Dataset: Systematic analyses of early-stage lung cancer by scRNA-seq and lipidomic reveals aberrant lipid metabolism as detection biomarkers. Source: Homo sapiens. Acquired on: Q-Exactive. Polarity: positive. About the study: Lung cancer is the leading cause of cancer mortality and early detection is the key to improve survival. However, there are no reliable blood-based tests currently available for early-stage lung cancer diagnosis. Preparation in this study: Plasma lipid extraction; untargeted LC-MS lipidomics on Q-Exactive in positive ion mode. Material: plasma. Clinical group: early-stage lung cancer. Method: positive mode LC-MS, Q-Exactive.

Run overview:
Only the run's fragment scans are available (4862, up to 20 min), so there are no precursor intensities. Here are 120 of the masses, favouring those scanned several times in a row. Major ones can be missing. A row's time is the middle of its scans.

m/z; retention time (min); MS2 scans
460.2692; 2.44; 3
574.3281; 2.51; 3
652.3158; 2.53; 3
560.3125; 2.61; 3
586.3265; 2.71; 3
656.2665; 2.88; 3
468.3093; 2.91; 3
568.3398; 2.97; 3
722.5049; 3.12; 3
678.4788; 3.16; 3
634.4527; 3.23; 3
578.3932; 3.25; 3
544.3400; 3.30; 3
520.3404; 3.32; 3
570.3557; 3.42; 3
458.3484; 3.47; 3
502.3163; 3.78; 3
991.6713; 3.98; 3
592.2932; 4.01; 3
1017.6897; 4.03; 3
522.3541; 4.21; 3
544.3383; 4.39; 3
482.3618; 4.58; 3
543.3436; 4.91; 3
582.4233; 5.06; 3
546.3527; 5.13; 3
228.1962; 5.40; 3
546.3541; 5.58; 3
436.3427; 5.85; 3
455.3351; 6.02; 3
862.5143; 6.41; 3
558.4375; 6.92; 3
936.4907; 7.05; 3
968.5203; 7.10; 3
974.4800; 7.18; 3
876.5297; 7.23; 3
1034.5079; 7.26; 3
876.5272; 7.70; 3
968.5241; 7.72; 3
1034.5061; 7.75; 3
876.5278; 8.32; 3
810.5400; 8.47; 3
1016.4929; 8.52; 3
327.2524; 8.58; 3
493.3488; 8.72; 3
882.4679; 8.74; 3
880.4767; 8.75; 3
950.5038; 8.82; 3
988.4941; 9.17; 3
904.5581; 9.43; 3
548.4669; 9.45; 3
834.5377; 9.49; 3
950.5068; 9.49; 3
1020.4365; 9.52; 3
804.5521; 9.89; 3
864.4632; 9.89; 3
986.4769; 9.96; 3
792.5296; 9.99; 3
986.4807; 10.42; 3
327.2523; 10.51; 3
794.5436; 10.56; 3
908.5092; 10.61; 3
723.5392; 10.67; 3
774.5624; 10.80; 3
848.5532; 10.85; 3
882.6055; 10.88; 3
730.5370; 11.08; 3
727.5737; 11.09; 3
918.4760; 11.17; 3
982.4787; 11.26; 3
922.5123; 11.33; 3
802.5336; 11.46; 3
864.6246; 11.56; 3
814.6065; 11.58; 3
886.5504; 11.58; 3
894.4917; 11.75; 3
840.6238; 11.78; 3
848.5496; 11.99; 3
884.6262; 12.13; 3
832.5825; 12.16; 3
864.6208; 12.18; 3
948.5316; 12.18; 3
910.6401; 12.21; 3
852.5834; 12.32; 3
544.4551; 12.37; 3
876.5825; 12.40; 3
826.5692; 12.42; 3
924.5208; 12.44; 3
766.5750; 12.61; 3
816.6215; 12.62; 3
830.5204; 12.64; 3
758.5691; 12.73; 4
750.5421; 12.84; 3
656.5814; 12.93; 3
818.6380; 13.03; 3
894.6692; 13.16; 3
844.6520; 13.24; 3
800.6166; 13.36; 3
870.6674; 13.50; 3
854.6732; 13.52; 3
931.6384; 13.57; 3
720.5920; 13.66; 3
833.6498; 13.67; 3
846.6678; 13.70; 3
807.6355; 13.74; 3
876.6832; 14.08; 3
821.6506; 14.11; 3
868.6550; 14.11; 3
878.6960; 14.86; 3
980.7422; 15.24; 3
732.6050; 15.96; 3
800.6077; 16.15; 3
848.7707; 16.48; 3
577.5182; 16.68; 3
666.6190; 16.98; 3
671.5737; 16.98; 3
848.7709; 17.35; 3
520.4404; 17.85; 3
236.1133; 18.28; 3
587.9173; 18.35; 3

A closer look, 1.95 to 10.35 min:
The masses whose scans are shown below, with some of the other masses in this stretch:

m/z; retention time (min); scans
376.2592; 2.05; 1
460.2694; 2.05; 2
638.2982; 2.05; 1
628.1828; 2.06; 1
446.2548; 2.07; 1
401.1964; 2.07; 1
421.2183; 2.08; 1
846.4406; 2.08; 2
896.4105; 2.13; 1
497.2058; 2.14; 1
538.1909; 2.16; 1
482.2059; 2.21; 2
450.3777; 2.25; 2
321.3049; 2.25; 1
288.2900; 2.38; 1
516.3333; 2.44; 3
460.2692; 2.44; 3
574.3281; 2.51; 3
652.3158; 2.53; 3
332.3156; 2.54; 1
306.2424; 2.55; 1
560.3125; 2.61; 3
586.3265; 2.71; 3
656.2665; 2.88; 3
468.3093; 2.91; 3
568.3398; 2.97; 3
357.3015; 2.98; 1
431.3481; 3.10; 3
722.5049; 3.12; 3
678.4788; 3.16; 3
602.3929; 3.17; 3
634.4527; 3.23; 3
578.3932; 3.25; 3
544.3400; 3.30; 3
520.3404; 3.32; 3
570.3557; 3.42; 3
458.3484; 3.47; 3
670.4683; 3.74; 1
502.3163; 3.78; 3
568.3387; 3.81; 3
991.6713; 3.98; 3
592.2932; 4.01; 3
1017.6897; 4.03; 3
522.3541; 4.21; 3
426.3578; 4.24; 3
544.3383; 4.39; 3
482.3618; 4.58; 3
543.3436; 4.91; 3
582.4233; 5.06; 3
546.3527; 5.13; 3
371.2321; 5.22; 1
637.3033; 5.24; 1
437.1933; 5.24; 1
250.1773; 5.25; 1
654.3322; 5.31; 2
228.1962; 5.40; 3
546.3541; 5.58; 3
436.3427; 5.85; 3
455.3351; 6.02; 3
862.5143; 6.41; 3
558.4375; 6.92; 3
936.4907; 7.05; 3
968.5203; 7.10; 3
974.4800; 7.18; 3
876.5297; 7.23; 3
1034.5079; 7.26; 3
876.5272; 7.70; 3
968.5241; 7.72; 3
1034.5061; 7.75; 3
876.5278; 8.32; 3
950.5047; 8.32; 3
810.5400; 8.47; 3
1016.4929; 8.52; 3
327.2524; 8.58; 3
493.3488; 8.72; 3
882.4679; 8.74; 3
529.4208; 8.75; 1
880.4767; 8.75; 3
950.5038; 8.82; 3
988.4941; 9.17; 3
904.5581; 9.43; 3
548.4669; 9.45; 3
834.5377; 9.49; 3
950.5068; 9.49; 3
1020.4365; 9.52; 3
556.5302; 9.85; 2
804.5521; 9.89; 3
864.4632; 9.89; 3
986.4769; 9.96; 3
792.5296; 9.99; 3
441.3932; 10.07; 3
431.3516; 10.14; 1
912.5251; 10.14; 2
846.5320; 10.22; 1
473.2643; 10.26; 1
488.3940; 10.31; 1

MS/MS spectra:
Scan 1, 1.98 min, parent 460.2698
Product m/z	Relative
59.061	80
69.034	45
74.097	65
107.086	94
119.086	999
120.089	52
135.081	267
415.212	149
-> Neutral losses: C2H7N to 415.212. By mass alone: 119.086 C9H11+, 107.086 C8H11+, 74.097 C4H12N+, 59.061 C2H7N2+. No confident formula. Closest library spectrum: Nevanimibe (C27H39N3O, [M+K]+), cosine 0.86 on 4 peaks; too weak to name it.

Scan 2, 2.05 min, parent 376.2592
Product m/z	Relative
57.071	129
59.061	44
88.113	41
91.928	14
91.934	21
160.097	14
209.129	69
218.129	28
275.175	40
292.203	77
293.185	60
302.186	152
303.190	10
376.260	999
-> Likely CC(C)(C)C(=O)Nc1cc(NC(=O)C(C)(C)C)cc(NC(=O)C(C)(C)C)c1 (C21H33N3O3, [M+H]+).
Structure candidates for C21H33N3O3 [M+H]+, most likely first:
CC(C)(C)C(=O)Nc1cc(NC(=O)C(C)(C)C)cc(NC(=O)C(C)(C)C)c1: 72%
none of these: 28%
Assigned peaks:
m/z 376.260 C21H34N3O3+ precursor
m/z 302.186 C17H24N3O2+
m/z 293.185 C16H25N2O3+
m/z 292.203 C16H26N3O2+
m/z 275.175 C16H23N2O2+
m/z 218.129 C12H16N3O+
m/z 209.129 C11H17N2O2+
m/z 160.097 C7H14NO3+
m/z 88.113 C5H14N+
m/z 59.061 C2H7N2+
m/z 57.071 C4H9+

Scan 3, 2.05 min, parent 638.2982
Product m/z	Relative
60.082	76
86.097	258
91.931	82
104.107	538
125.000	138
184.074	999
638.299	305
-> By mass alone: 104.107 C5H14NO+, 86.097 C5H12N+, 60.082 C3H10N+. No confident formula. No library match.

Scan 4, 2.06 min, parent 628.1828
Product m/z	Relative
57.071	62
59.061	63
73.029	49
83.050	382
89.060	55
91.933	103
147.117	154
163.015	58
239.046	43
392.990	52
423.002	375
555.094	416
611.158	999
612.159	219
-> Neutral losses: NH3 to 611.158. Ranked ion formulas (unconfirmed): C22H34N3O18+, score 0.50. If C22H34N3O18+: peaks explained: 611.158 C22H31N2O18+, 555.094 C18H23N2O18+, 423.002 C8H11N2O18+, 392.990 C7H9N2O17+, 239.046 C13H7N2O3+, 147.117 C11H15+, 89.060 C4H9O2+, 83.050 C5H7O+, 73.029 C3H5O2+, 59.061 C2H7N2+, 57.071 C4H9+. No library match.

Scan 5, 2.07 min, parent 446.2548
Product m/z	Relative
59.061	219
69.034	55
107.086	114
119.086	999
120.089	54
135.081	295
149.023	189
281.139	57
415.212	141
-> Ion C25H36NO6+, likely [M+NH4]+ of C25H32O6; structure open. A better scan would help confirm this.
Structure candidates for C25H32O6 [M+NH4]+, most likely first:
Cc1ccc(C2OC(C(O)CO)C3OC(c4ccc(C)c(C)c4)OC(C)C3O2)cc1C: 12%
Cc1ccc(C2OC3COC(c4ccc(C(C)C)cc4)OC3C(C(O)CO)O2)cc1C: 8%
Cc1ccc(C2OCC3OC(c4ccc(C(C)C)cc4)OC(C(O)CO)C3O2)cc1C: 5%
none of these: 75%
Assigned peaks:
m/z 415.212 C24H31O6+
m/z 281.139 C15H21O5+
m/z 149.023 C8H5O3+
m/z 135.081 C9H11O+
m/z 119.086 C9H11+
m/z 107.086 C8H11+
m/z 69.034 C4H5O+

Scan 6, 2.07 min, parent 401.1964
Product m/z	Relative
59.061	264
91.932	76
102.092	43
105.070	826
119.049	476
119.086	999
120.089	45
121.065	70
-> [M+H]+ of C23H28O6; a weak lead is CCc1ccc(C2OC3COC(c4ccc(C)cc4)OC3C(C(O)CO)O2)cc1 or something close to it.
Structure candidates for C23H28O6 [M+H]+, most likely first:
CCc1ccc(C2OC3COC(c4ccc(C)cc4)OC3C(C(O)CO)O2)cc1: 18%
CCc1ccc(C2OCC3OC(c4ccc(C)cc4)OC(C(O)CO)C3O2)cc1: 13%
Cc1ccc(C2OCC3OC(c4ccc(C)c(C)c4)OC(C(O)CO)C3O2)cc1: 10%
Cc1ccc(C2OC3COC(c4ccc(C)c(C)c4)OC3C(C(O)CO)O2)cc1: 6%
none of these: 53%
Assigned peaks:
m/z 121.065 C8H9O+
m/z 119.086 C9H11+
m/z 119.049 C8H7O+
m/z 105.070 C8H9+

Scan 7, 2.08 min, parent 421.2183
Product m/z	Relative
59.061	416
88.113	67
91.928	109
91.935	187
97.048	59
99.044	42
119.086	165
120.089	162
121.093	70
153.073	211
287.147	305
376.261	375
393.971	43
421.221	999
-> Reads as metal adduct ion.

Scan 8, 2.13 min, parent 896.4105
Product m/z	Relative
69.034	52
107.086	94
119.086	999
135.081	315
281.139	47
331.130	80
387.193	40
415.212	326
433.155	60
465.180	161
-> By mass alone: 119.086 C9H11+, 107.086 C8H11+. No confident formula. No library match.

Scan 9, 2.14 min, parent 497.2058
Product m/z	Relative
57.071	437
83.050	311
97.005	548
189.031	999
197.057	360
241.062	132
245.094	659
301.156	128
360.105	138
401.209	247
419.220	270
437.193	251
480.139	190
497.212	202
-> Likely calcium adduct ion: CaC18H39N3O8S+.

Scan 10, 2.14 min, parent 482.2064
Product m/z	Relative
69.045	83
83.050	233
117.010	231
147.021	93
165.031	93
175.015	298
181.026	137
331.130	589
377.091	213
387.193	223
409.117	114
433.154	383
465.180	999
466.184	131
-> Ion formula probably C20H38NO8P2+.
Assigned peaks:
m/z 465.180 C20H35O8P2+
m/z 433.154 C19H31O7P2+
m/z 409.117 C16H27O8P2+
m/z 181.026 C5H10O5P+
m/z 175.015 C6H8O4P+
m/z 165.031 C5H10O4P+
m/z 147.021 C5H8O3P+
m/z 83.050 C5H7O+

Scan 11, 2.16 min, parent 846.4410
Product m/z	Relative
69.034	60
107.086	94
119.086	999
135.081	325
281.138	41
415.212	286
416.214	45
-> By mass alone: 119.086 C9H11+, 107.086 C8H11+. No confident formula. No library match.

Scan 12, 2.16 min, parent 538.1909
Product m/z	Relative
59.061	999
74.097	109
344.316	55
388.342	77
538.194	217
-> By mass alone: 74.097 C4H12N+, 59.061 C2H7N2+. No confident formula. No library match.

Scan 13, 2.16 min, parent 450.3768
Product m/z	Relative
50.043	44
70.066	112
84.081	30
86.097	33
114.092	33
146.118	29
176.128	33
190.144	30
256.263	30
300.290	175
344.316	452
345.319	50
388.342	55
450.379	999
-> [M+H]+ of C24H51NO6; a weak lead is CCCCCCCCCCCCN(CCOCCOCCO)CCOCCOCCO or something close to it.
Structure candidates for C24H51NO6 [M+H]+, most likely first:
CCCCCCCCCCCCN(CCOCCOCCO)CCOCCOCCO: 40%
CCCCCCCCCCCCN(CCOCCO)CCOCCOCCOCCO (in silico): 4%
none of these: 56%
Assigned peaks:
m/z 450.379 C24H52NO6+ precursor
m/z 388.342 C22H46NO4+
m/z 344.316 C20H42NO3+
m/z 300.290 C18H38NO2+
m/z 256.263 C16H34NO+
m/z 190.144 C9H20NO3+
m/z 176.128 C8H18NO3+
m/z 146.118 C7H16NO2+
m/z 114.092 C6H12NO+
m/z 86.097 C5H12N+
m/z 84.081 C5H10N+
m/z 70.066 C4H8N+

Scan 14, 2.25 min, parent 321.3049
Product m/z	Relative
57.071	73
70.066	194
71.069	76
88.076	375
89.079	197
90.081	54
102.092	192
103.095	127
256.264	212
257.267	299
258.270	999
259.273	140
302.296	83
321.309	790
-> By mass alone: 88.076 C4H10NO+, 70.066 C4H8N+, 57.071 C4H9+. No confident formula. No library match.

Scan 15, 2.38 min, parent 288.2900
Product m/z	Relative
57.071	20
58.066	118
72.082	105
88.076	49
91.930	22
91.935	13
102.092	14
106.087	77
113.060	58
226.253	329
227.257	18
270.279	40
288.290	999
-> Ion C17H38NO2+, likely [M+H]+ of C17H37NO2; structure open.
Assigned peaks:
m/z 288.290 C17H38NO2+ precursor
m/z 270.279 C17H36NO+
m/z 226.253 C15H32N+
m/z 106.087 C4H12NO2+
m/z 102.092 C5H12NO+
m/z 88.076 C4H10NO+
m/z 72.082 C4H10N+
m/z 58.066 C3H8N+
m/z 57.071 C4H9+

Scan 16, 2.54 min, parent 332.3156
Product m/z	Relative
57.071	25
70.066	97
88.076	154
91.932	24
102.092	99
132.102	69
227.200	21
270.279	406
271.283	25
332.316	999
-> Ion C19H42NO3+, likely [M+H]+ of C19H41NO3; structure open. Likely class: Organonitrogen compounds.
Structure candidates for C19H41NO3 [M+H]+, most likely first:
CCCCCCCCCCCCCN(CCO)CCOCCO (in silico): 20%
none of these: 80%
Assigned peaks:
m/z 332.316 C19H42NO3+ precursor
m/z 270.279 C17H36NO+
m/z 132.102 C6H14NO2+
m/z 102.092 C5H12NO+
m/z 88.076 C4H10NO+
m/z 70.066 C4H8N+
m/z 57.071 C4H9+

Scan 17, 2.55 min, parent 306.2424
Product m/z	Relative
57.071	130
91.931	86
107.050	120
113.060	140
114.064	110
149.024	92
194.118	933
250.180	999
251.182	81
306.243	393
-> The ion is C19H32NO2+. Likely class: Benzene and substituted derivatives.
Assigned peaks:
m/z 306.243 C19H32NO2+ precursor
m/z 250.180 C15H24NO2+
m/z 194.118 C11H16NO2+
m/z 113.060 C6H9O2+
m/z 107.050 C7H7O+
m/z 57.071 C4H9+

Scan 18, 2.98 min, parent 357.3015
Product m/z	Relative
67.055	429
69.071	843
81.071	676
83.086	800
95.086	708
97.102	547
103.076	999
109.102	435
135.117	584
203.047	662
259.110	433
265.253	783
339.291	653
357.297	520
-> Ion C21H41O4+; neutral C21H40O4, RDBE 2; structure open.
Assigned peaks:
m/z 339.291 C21H39O3+
m/z 265.253 C18H33O+
m/z 135.117 C10H15+
m/z 109.102 C8H13+
m/z 103.076 C5H11O2+
m/z 97.102 C7H13+
m/z 95.086 C7H11+
m/z 83.086 C6H11+
m/z 81.071 C6H9+
m/z 69.071 C5H9+
m/z 67.055 C5H7+

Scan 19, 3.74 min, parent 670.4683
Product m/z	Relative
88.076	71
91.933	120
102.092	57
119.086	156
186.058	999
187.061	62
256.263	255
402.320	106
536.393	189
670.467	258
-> By mass alone: 119.086 C9H11+, 88.076 C4H10NO+. Ranked ion formulas (unconfirmed): C37H68NO7S+, score 0.16. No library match.

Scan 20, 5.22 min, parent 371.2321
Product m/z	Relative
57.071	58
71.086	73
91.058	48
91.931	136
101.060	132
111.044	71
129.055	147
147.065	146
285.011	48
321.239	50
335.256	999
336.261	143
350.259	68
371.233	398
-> Neutral losses: HCl to 335.256. By mass alone: 71.086 C5H11+, 57.071 C4H9+. No confident formula. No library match.

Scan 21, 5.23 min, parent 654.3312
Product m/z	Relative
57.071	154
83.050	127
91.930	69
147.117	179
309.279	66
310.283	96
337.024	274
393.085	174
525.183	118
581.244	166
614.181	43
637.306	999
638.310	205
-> Tentatively CC(C)(C)c1ccc(OP2(=O)OCC3(CO2)COP(=O)(Oc2ccc(C(C)(C)C)cc2C(C)(C)C)OC3)c(C(C)(C)C)c1 (C33H50O8P2, [M+NH4]+).
Structure candidates for C33H50O8P2 [M+NH4]+, most likely first:
CC(C)(C)c1ccc(OP2(=O)OCC3(CO2)COP(=O)(Oc2ccc(C(C)(C)C)cc2C(C)(C)C)OC3)c(C(C)(C)C)c1: 61%
none of these: 39%
Assigned peaks:
m/z 637.306 C33H51O8P2+
m/z 581.244 C29H43O8P2+
m/z 525.183 C25H35O8P2+
m/z 309.279 C20H37O2+
m/z 147.117 C11H15+
m/z 83.050 C5H7O+
m/z 57.071 C4H9+

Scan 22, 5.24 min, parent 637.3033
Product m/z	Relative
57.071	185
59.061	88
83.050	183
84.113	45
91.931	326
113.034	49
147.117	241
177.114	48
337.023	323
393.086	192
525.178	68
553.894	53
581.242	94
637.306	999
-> Elutes with scan 21, and together they fit one molecule, C33H50O8P2, as [M+NH4]+ there and [M+H]+ here. That would make the ion C33H51O8P2+.

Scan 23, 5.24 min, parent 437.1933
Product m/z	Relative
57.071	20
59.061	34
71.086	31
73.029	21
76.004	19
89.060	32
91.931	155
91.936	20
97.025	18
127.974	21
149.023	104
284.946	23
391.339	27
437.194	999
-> By mass alone: 89.060 C4H9O2+, 73.029 C3H5O2+, 71.086 C5H11+, 59.061 C2H7N2+, 57.071 C4H9+. No confident formula. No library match.

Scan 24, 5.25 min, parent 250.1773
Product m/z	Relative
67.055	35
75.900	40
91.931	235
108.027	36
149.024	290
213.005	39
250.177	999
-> The ion is C13H25NNaO2+. Another ion of the same compound would help confirm this.

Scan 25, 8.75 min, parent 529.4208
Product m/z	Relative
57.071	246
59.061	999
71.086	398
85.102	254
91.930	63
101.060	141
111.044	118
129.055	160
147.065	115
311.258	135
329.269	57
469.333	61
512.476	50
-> The ion is C29H57N2O6+. Another ion of the same compound would help confirm this.
Assigned peaks:
m/z 329.269 C19H37O4+
m/z 311.258 C19H35O3+
m/z 147.065 C6H11O4+
m/z 129.055 C6H9O3+
m/z 111.044 C6H7O2+
m/z 101.060 C5H9O2+
m/z 85.102 C6H13+
m/z 71.086 C5H11+
m/z 59.061 C2H7N2+
m/z 57.071 C4H9+

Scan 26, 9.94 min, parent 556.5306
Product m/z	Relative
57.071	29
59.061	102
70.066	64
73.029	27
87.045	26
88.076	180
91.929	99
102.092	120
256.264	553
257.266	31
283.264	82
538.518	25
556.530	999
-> Ion formula probably C34H70NO4+. Likely class: Fatty Acyls.
Assigned peaks:
m/z 556.530 C34H70NO4+ precursor
m/z 538.518 C34H68NO3+
m/z 283.264 C18H35O2+
m/z 256.264 C16H34NO+
m/z 87.045 C4H7O2+
m/z 73.029 C3H5O2+
m/z 57.071 C4H9+

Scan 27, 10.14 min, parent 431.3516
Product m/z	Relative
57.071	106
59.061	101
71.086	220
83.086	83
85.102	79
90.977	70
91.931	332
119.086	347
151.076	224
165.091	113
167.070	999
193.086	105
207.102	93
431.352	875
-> Ion formula probably C28H47O3+.
Structure candidates for C28H46O3 [M+H]+, most likely first:
CC(=CCC1=C(O)C(C)=C(C)C(=O)C1=O)CCCC(C)CCCC(C)CCCC(C)C: 14%
CC1=C(C)C2=C(CCC(C)(CCCC(C)CCCC(C)CCCC(C)C)O2)C(=O)C1=O: 13%
none of these: 73%
Assigned peaks:
m/z 431.352 C28H47O3+ precursor
m/z 207.102 C12H15O3+
m/z 193.086 C11H13O3+
m/z 167.070 C9H11O3+
m/z 165.091 C10H13O2+
m/z 151.076 C9H11O2+
m/z 119.086 C9H11+
m/z 85.102 C6H13+
m/z 83.086 C6H11+
m/z 71.086 C5H11+
m/z 57.071 C4H9+

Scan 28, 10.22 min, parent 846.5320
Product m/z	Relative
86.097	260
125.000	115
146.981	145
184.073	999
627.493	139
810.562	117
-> Ion formula probably C45H78NNaO10P+. Another ion of the same compound would help confirm this.
Assigned peaks:
m/z 146.981 C2H5NaO4P+
m/z 86.097 C5H12N+

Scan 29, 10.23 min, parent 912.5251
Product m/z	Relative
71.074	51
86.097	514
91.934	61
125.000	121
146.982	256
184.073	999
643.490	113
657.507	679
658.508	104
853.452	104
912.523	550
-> Neutral losses: C3H9N to 853.452. By mass alone: 86.097 C5H12N+. No confident formula. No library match.

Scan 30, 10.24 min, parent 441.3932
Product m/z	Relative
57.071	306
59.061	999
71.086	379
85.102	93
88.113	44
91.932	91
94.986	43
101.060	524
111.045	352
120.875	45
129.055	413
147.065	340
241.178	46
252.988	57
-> Ion C27H53O4+, likely [M+H]+ of C27H52O4; structure open. Likely class: Fatty Acyls.
Structure candidates for C27H52O4 [M+H]+, most likely first:
CCCCCCCCCCCCCOC(=O)CCCCC(=O)OCCCCCCCC (in silico): 14%
none of these: 86%
Assigned peaks:
m/z 147.065 C6H11O4+
m/z 129.055 C6H9O3+
m/z 111.045 C6H7O2+
m/z 101.060 C5H9O2+
m/z 85.102 C6H13+
m/z 71.086 C5H11+
m/z 57.071 C4H9+

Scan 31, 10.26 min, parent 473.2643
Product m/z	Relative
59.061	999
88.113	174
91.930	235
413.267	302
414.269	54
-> By mass alone: 88.113 C5H14N+, 59.061 C2H7N2+. Ranked ion formulas (unconfirmed): C26H37N2O6+, score 0.12. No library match.

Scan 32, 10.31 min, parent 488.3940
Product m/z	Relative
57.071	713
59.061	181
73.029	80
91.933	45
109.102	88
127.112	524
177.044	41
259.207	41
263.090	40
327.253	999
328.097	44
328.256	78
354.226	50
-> Ion formula probably C27H54NO6+.
Assigned peaks:
m/z 327.253 C19H35O4+
m/z 259.207 C18H27O+
m/z 127.112 C8H15O+
m/z 109.102 C8H13+
m/z 73.029 C3H5O2+
m/z 57.071 C4H9+

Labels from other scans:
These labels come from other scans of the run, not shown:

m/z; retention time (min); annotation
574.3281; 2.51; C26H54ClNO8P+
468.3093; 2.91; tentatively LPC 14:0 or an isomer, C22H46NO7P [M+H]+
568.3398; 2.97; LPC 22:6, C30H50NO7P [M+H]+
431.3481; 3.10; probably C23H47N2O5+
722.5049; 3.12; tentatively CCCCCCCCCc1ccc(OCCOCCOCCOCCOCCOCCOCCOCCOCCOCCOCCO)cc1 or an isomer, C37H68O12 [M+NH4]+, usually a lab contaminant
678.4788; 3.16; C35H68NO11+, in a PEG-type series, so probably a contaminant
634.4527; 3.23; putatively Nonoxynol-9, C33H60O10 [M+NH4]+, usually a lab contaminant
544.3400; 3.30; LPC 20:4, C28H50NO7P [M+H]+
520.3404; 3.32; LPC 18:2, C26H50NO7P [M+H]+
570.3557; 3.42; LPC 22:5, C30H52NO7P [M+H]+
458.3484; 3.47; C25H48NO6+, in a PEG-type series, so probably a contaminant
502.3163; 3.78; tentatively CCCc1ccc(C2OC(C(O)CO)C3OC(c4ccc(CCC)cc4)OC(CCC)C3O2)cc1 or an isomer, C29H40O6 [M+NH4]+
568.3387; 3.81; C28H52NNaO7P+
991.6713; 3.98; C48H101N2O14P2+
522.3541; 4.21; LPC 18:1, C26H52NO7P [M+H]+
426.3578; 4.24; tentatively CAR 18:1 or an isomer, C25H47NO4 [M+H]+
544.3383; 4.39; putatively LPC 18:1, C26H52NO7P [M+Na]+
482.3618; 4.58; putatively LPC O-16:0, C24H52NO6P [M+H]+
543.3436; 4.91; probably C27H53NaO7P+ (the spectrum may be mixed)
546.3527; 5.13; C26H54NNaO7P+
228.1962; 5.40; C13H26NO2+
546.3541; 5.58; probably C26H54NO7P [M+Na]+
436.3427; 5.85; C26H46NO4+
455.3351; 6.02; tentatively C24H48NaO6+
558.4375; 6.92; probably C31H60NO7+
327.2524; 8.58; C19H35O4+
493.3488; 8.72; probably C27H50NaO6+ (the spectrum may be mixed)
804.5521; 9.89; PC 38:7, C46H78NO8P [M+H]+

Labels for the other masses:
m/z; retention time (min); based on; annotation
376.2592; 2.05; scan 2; likely CC(C)(C)C(=O)Nc1cc(NC(=O)C(C)(C)C)cc(NC(=O)C(C)(C)C)c1, C21H33N3O3 [M+H]+, usually a lab contaminant
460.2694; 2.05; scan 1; unknown
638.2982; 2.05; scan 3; unknown
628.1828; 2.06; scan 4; unknown
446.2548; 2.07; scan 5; probably C25H32O6 [M+NH4]+
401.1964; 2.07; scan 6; tentatively CCc1ccc(C2OC3COC(c4ccc(C)cc4)OC3C(C(O)CO)O2)cc1 or an isomer, C23H28O6 [M+H]+
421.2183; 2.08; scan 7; probably a metal adduct ion
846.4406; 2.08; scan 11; unknown
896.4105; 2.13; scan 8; unknown
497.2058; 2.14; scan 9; probably a calcium adduct ion
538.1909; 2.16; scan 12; unknown
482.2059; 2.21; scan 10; tentatively C20H38NO8P2+
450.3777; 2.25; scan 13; tentatively CCCCCCCCCCCCN(CCOCCOCCO)CCOCCOCCO or an isomer, C24H51NO6 [M+H]+, usually a lab contaminant
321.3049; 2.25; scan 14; unknown
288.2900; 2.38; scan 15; probably C17H37NO2 [M+H]+
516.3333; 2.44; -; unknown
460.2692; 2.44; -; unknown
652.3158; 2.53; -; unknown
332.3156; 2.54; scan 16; probably C19H41NO3 [M+H]+
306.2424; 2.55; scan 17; C19H32NO2+
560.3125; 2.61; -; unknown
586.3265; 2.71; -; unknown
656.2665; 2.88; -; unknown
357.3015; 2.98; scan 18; C21H41O4+
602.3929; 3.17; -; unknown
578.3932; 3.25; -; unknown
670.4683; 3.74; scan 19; unknown
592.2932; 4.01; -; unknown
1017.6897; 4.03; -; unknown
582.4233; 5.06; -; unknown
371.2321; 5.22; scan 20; unknown
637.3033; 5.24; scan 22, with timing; probably [M+H]+ of the molecule that gives 654.3322 (C33H50O8P2), usually a lab contaminant
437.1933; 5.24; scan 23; unknown
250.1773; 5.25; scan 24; probably C13H25NNaO2+
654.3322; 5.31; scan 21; tentatively CC(C)(C)c1ccc(OP2(=O)OCC3(CO2)COP(=O)(Oc2ccc(C(C)(C)C)cc2C(C)(C)C)OC3)c(C(C)(C)C)c1, C33H50O8P2 [M+NH4]+, usually a lab contaminant
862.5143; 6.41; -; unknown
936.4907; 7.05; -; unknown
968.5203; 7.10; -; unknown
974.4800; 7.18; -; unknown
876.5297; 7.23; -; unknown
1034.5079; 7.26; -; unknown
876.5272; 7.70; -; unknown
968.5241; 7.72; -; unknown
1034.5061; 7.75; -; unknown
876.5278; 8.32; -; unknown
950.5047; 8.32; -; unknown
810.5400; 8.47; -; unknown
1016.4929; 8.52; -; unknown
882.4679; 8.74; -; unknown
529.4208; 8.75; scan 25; probably C29H57N2O6+
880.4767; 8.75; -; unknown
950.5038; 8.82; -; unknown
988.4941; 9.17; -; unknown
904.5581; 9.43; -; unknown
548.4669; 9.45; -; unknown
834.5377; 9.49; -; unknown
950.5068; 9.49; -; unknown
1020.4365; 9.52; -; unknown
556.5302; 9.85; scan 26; tentatively C34H70NO4+
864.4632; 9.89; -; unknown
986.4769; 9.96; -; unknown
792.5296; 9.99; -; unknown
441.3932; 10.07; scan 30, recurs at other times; probably C27H52O4 [M+H]+ (perhaps background, or a peak's tail)
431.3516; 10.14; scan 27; tentatively C28H47O3+
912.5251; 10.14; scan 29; unknown
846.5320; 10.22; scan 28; tentatively C45H78NNaO10P+
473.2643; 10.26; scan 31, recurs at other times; unknown (perhaps background, or a peak's tail)
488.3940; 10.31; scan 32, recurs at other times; tentatively C27H54NO6+ (perhaps background, or a peak's tail)

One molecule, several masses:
- At 5.31 min, 2 masses probably come from one molecule, tentatively CC(C)(C)c1ccc(OP2(=O)OCC3(CO2)COP(=O)(Oc2ccc(C(C)(C)C)cc2C(C)(C)C)OC3)c(C(C)(C)C)c1 (C33H50O8P2), usually a lab contaminant: 654.3322 [M+NH4]+ and 637.3033 [M+H]+.